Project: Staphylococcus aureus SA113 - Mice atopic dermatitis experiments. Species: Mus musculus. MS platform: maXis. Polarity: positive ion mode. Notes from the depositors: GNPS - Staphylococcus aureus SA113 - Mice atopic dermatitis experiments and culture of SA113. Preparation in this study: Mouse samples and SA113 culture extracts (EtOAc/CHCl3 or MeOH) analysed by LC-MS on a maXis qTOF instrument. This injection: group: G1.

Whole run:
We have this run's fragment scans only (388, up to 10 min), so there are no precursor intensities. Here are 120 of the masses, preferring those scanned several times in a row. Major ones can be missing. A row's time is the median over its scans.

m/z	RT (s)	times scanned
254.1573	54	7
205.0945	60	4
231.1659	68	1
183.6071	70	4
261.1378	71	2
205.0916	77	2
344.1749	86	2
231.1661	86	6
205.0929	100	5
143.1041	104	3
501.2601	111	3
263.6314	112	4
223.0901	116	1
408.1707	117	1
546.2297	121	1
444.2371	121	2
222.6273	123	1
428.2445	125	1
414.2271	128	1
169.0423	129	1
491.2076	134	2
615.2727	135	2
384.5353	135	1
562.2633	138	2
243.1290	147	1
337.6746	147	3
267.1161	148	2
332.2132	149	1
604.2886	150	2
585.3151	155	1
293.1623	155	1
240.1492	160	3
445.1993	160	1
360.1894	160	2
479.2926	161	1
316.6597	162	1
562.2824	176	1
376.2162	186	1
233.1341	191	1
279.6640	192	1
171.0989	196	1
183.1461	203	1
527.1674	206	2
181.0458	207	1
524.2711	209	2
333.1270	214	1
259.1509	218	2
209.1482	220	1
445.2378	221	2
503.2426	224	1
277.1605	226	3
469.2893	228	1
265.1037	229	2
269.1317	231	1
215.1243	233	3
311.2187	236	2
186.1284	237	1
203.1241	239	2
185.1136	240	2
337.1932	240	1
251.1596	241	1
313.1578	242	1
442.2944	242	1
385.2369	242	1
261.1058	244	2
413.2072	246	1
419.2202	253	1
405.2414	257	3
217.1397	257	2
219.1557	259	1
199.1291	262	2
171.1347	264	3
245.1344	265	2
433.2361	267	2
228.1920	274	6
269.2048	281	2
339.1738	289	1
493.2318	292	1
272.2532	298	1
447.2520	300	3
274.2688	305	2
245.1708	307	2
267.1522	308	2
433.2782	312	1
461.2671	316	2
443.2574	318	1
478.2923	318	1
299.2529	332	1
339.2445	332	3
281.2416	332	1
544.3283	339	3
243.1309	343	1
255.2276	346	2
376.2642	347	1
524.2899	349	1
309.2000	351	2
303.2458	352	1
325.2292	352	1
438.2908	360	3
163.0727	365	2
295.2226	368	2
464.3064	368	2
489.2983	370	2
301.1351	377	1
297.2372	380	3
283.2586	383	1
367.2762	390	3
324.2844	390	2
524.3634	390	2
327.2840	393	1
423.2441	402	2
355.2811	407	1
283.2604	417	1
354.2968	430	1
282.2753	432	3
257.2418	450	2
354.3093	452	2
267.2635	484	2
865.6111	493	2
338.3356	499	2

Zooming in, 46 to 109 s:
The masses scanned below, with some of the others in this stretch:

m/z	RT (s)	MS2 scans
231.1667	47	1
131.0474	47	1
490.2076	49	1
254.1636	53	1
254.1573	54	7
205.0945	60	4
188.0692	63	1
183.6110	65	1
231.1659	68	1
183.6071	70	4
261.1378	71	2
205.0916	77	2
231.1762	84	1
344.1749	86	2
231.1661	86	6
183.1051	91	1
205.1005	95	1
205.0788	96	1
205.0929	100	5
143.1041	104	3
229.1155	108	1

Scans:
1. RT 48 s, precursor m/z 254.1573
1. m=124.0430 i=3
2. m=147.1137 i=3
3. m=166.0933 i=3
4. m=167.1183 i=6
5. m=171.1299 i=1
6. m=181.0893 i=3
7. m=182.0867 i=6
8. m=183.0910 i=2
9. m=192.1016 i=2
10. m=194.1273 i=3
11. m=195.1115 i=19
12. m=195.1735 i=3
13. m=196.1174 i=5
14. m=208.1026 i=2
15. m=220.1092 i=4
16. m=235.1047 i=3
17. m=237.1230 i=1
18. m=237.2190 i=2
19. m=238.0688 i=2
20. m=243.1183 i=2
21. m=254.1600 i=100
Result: Tentative composition C11H20N5O2+. This scan alone may not settle the call.

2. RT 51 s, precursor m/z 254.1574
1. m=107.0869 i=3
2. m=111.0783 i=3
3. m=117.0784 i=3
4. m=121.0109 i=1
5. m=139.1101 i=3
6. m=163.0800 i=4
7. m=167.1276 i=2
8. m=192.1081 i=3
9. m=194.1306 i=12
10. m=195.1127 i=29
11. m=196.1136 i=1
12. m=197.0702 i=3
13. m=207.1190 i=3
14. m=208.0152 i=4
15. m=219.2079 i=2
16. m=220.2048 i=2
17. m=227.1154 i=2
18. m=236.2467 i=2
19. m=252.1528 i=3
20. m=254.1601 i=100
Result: [M+H]+ of C11H19N5O2; a weak lead is Verpacamide A, NC(N)=NCCCC1NC(=O)C2CCCN2C1=O or something close to it. This scan alone may not settle the call.
Fragment ions:
- 195.1127 = C10H15N2O2+ (loss of CH5N3)
- 194.1306 = C10H16N3O+ (loss of CH4N2O)
- 107.0869 = C8H11+

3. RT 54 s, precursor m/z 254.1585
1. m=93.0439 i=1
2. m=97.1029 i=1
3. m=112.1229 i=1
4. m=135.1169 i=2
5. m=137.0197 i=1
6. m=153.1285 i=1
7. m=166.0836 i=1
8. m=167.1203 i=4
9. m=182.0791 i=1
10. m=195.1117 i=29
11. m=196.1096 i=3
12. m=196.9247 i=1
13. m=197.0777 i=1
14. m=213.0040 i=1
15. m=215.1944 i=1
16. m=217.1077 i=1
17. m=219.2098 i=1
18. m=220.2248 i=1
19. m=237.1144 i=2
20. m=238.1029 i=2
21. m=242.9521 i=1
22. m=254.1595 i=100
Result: [M+H]+ of C11H19N5O2; a weak lead is Verpacamide A, NC(N)=NCCCC1NC(=O)C2CCCN2C1=O or something close to it. This scan alone may not settle the call.
Fragment ions:
- 254.1595 = C11H20N5O2+ precursor
- 196.1096 = C9H14N3O2+ (loss of C2H6N2)
- 93.0439 = C5H5N2+

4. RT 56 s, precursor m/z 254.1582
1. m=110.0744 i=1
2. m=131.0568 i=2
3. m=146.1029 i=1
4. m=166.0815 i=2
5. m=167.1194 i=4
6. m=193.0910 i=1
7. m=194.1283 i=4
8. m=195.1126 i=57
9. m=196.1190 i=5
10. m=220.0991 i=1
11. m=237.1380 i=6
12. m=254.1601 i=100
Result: [M+H]+ of C11H19N5O2; a weak lead is Verpacamide A, NC(N)=NCCCC1NC(=O)C2CCCN2C1=O or something close to it.
Fragment ions:
- 254.1601 = C11H20N5O2+ precursor
- 196.1190 = C8H14N5O+ (loss of C3H6O)
- 195.1126 = C10H15N2O2+ (loss of CH5N3)
- 194.1283 = C10H16N3O+ (loss of CH4N2O)
- 167.1194 = C9H15N2O+ (loss of C2H5N3O)

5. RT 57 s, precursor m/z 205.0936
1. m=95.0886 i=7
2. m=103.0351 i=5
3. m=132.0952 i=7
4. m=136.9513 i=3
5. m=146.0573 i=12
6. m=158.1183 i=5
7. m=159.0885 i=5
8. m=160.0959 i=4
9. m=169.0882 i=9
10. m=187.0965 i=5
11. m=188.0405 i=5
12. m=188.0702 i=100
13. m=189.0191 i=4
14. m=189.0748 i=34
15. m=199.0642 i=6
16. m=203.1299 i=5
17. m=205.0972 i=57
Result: Likely Tryptophan, NC(Cc1c[nH]c2ccccc12)C(=O)O (C11H12N2O2, [M+H]+). Likely class: Indoles and derivatives. This scan alone may not settle the call.
Fragment ions:
- 205.0972 = C11H13N2O2+ precursor
- 188.0702 = C11H10NO2+ (loss of NH3)
Candidates for C11H12N2O2 [M+H]+, with the chance of each:
- 0.72 Tryptophan, NC(Cc1c[nH]c2ccccc12)C(=O)O
- 0.28 something else

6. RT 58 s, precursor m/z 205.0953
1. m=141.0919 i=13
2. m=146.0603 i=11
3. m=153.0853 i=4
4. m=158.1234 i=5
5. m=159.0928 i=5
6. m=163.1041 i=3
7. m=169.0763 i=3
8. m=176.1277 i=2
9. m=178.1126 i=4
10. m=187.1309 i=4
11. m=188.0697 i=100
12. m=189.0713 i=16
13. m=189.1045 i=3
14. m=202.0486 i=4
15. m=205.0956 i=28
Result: Likely Tryptophan, NC(Cc1c[nH]c2ccccc12)C(=O)O (C11H12N2O2, [M+H]+).
Fragment ions:
- 205.0956 = C11H13N2O2+ precursor
- 188.0697 = C11H10NO2+ (loss of NH3)
- 159.0928 = C10H11N2+ tryptophan immonium
- 146.0603 = C9H8NO+ (loss of C2H5NO)
Candidates for C11H12N2O2 [M+H]+, with the chance of each:
- 0.75 Tryptophan, NC(Cc1c[nH]c2ccccc12)C(=O)O
- 0.25 something else

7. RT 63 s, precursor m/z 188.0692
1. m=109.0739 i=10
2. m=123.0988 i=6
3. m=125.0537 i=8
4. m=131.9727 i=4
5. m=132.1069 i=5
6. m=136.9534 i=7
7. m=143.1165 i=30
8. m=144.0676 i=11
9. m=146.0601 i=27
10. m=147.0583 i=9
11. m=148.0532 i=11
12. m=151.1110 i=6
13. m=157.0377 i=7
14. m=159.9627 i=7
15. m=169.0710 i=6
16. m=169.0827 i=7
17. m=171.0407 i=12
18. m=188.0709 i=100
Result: Comes out with scan 5, and together they fit one molecule, C11H12N2O2, as [M+H]+ there and [M+H-NH3]+ here. That would make the ion C11H10NO2+.

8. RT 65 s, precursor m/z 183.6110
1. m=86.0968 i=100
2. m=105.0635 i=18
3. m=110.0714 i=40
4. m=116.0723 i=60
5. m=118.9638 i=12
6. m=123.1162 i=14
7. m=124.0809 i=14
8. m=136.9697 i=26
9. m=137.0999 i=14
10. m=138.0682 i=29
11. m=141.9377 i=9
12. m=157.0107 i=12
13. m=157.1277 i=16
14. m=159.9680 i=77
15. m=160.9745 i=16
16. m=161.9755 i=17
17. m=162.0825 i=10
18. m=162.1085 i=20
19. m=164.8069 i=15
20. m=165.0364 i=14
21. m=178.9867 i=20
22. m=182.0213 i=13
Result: No confident match or formula.

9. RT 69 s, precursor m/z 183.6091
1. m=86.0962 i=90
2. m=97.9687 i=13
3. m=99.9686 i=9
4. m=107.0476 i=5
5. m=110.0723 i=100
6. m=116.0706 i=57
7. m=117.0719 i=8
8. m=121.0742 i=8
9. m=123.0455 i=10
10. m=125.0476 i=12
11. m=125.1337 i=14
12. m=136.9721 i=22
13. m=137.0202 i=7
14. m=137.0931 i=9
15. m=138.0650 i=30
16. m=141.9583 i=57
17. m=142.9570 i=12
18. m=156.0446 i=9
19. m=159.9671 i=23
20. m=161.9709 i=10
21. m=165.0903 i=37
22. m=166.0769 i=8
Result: No confident match or formula.

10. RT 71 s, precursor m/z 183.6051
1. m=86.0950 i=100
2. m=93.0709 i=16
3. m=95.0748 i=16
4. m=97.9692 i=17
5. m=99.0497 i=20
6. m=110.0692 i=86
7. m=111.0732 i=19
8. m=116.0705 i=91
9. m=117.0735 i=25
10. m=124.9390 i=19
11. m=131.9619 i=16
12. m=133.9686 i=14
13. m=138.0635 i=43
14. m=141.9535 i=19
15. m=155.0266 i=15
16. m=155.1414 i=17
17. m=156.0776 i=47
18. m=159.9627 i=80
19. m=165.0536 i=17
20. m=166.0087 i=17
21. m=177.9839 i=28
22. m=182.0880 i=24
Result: Not annotated.

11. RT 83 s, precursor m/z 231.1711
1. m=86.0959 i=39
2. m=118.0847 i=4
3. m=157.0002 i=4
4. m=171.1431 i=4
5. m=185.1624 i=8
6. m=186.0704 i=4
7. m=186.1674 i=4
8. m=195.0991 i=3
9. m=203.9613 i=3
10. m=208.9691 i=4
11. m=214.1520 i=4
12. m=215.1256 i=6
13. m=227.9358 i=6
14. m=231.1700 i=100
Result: [M+H]+ of C11H22N2O3; a weak lead is H-Ile-Val-OH, CCC(C)C(N)C(=O)NC(C(=O)O)C(C)C or something close to it. This scan alone may not settle the call.
Fragment ions:
- 231.1700 = C11H23N2O3+ precursor
- 86.0959 = C5H12N+
Candidates for C11H22N2O3 [M+H]+, with the chance of each:
- 0.42 H-Ile-Val-OH, CCC(C)C(N)C(=O)NC(C(=O)O)C(C)C
- 0.05 Leucylvaline, CC(C)CC(N)C(=O)NC(C(=O)O)C(C)C
- 0.53 something else

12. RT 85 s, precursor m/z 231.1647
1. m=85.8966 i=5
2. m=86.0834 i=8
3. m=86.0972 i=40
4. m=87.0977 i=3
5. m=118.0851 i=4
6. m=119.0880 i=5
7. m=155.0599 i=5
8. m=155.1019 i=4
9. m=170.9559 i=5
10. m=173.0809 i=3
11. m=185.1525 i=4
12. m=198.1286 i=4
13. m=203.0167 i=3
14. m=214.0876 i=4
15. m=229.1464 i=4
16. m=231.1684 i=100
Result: Low-mass fragments fit 86.0972 C5H12N+.

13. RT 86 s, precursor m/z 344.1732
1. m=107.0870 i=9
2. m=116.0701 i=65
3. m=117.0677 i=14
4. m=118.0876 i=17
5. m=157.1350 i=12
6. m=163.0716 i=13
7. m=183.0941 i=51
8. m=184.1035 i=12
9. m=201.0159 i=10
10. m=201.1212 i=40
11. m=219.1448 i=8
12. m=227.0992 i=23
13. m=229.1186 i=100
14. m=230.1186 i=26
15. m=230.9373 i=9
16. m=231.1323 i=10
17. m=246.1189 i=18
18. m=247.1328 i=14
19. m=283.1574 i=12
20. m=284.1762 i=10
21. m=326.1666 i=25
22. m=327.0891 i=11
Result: Losses from the precursor: H2O to 326.1666. Low-mass fragments fit 118.0876 C5H12NO2+, 116.0701 C5H10NO2+, 107.0870 C8H11+.

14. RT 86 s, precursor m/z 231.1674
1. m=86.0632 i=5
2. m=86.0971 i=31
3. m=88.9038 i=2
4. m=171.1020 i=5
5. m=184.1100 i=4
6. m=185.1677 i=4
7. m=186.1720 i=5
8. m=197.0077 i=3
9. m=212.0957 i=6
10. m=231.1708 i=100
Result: Tentative composition C11H23N2O3+. This scan alone may not settle the call.
Fragment ions:
- 231.1708 = C11H23N2O3+ precursor
- 171.1020 = C9H15O3+ (loss of C2H8N2)
- 86.0971 = C5H12N+

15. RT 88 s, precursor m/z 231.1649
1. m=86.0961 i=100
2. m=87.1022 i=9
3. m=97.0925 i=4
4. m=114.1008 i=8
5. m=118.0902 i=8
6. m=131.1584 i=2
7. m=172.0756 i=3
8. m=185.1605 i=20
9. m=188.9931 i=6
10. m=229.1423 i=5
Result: Losses from the precursor: CH2O2 to 185.1605. Low-mass fragments fit 86.0961 C5H12N+.

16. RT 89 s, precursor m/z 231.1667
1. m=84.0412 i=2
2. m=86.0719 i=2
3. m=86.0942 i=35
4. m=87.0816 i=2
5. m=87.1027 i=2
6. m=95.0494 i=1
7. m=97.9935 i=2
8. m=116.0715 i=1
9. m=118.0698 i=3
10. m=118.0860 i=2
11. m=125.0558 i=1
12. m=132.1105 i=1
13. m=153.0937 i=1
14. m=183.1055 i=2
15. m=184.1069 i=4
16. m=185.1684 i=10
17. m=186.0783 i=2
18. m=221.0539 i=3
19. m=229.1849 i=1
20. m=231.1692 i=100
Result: Composition C11H23N2O3+; not identified further. This scan alone may not settle the call.

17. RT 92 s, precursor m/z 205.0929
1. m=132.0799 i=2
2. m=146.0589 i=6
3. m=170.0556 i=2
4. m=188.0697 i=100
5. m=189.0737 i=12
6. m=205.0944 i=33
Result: C11H13N2O2+; most likely C11H12N2O2 as [M+H]+. No structure assigned.
Fragment ions:
- 188.0697 = C11H10NO2+ (loss of NH3)
- 146.0589 = C9H8NO+ (loss of C2H5NO)
Candidates for C11H12N2O2 [M+H]+, with the chance of each:
- 0.13 2-(1H-indol-3-ylmethylamino)acetic acid, O=C(O)CNCc1c[nH]c2ccccc12
- 0.05 Tryptophan, NC(Cc1c[nH]c2ccccc12)C(=O)O
- 0.82 something else

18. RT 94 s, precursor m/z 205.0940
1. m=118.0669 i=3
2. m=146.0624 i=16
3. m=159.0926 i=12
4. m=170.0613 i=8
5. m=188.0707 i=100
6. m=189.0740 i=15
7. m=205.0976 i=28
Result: [M+H]+ of C11H12N2O2; best candidate, uncertain: Tryptophan, NC(Cc1c[nH]c2ccccc12)C(=O)O.
Fragment ions:
- 205.0976 = C11H13N2O2+ precursor
- 188.0707 = C11H10NO2+ (loss of NH3)
- 170.0613 = C11H8NO+ (loss of H2O + NH3)
- 159.0926 = C10H11N2+ (loss of CH2O2)
Candidates for C11H12N2O2 [M+H]+, with the chance of each:
- 0.68 Tryptophan, NC(Cc1c[nH]c2ccccc12)C(=O)O
- 0.32 something else

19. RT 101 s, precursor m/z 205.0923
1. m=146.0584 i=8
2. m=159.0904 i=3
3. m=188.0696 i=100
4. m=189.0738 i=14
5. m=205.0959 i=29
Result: Ranked ion formulas (unconfirmed): C9H12F3N2+, score 0.37; C9H14N2NaO2+, score 0.17.

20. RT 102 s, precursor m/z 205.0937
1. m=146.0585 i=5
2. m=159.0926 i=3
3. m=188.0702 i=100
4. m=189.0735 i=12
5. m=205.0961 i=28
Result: Likely Tryptophan, NC(Cc1c[nH]c2ccccc12)C(=O)O (C11H12N2O2, [M+H]+).
Fragment ions:
- 205.0961 = C11H13N2O2+ precursor
- 188.0702 = C11H10NO2+ (loss of NH3)
Candidates for C11H12N2O2 [M+H]+, with the chance of each:
- 0.78 Tryptophan, NC(Cc1c[nH]c2ccccc12)C(=O)O
- 0.22 something else

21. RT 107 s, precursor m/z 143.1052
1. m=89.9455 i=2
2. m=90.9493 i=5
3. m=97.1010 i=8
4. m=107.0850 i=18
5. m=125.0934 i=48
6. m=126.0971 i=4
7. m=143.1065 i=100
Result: Composition C8H15O2+; not identified further. This scan alone may not settle the call.

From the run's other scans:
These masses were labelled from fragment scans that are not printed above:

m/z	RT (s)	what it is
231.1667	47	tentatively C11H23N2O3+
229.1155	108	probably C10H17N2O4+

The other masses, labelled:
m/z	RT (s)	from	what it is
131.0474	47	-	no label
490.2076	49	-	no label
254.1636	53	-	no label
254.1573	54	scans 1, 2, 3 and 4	tentatively Verpacamide A or an isomer, C11H19N5O2 [M+H]+
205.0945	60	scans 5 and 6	likely Tryptophan, C11H12N2O2 [M+H]+
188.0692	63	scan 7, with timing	probably [M+H-NH3]+ of the molecule that gives 205.0945 (likely Tryptophan)
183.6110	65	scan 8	no label
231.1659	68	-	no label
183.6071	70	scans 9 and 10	no label
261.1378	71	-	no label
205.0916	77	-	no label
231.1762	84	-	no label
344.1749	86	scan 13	no label
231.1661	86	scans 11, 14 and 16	tentatively H-Ile-Val-OH or an isomer, C11H22N2O3 [M+H]+
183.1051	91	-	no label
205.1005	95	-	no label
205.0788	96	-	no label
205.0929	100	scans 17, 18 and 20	likely Tryptophan, C11H12N2O2 [M+H]+
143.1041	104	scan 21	probably C8H15O2+

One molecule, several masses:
- At 60 s, 2 masses probably come from one molecule, likely Tryptophan (C11H12N2O2): 205.0945 [M+H]+ and 188.0692 [M+H-NH3]+.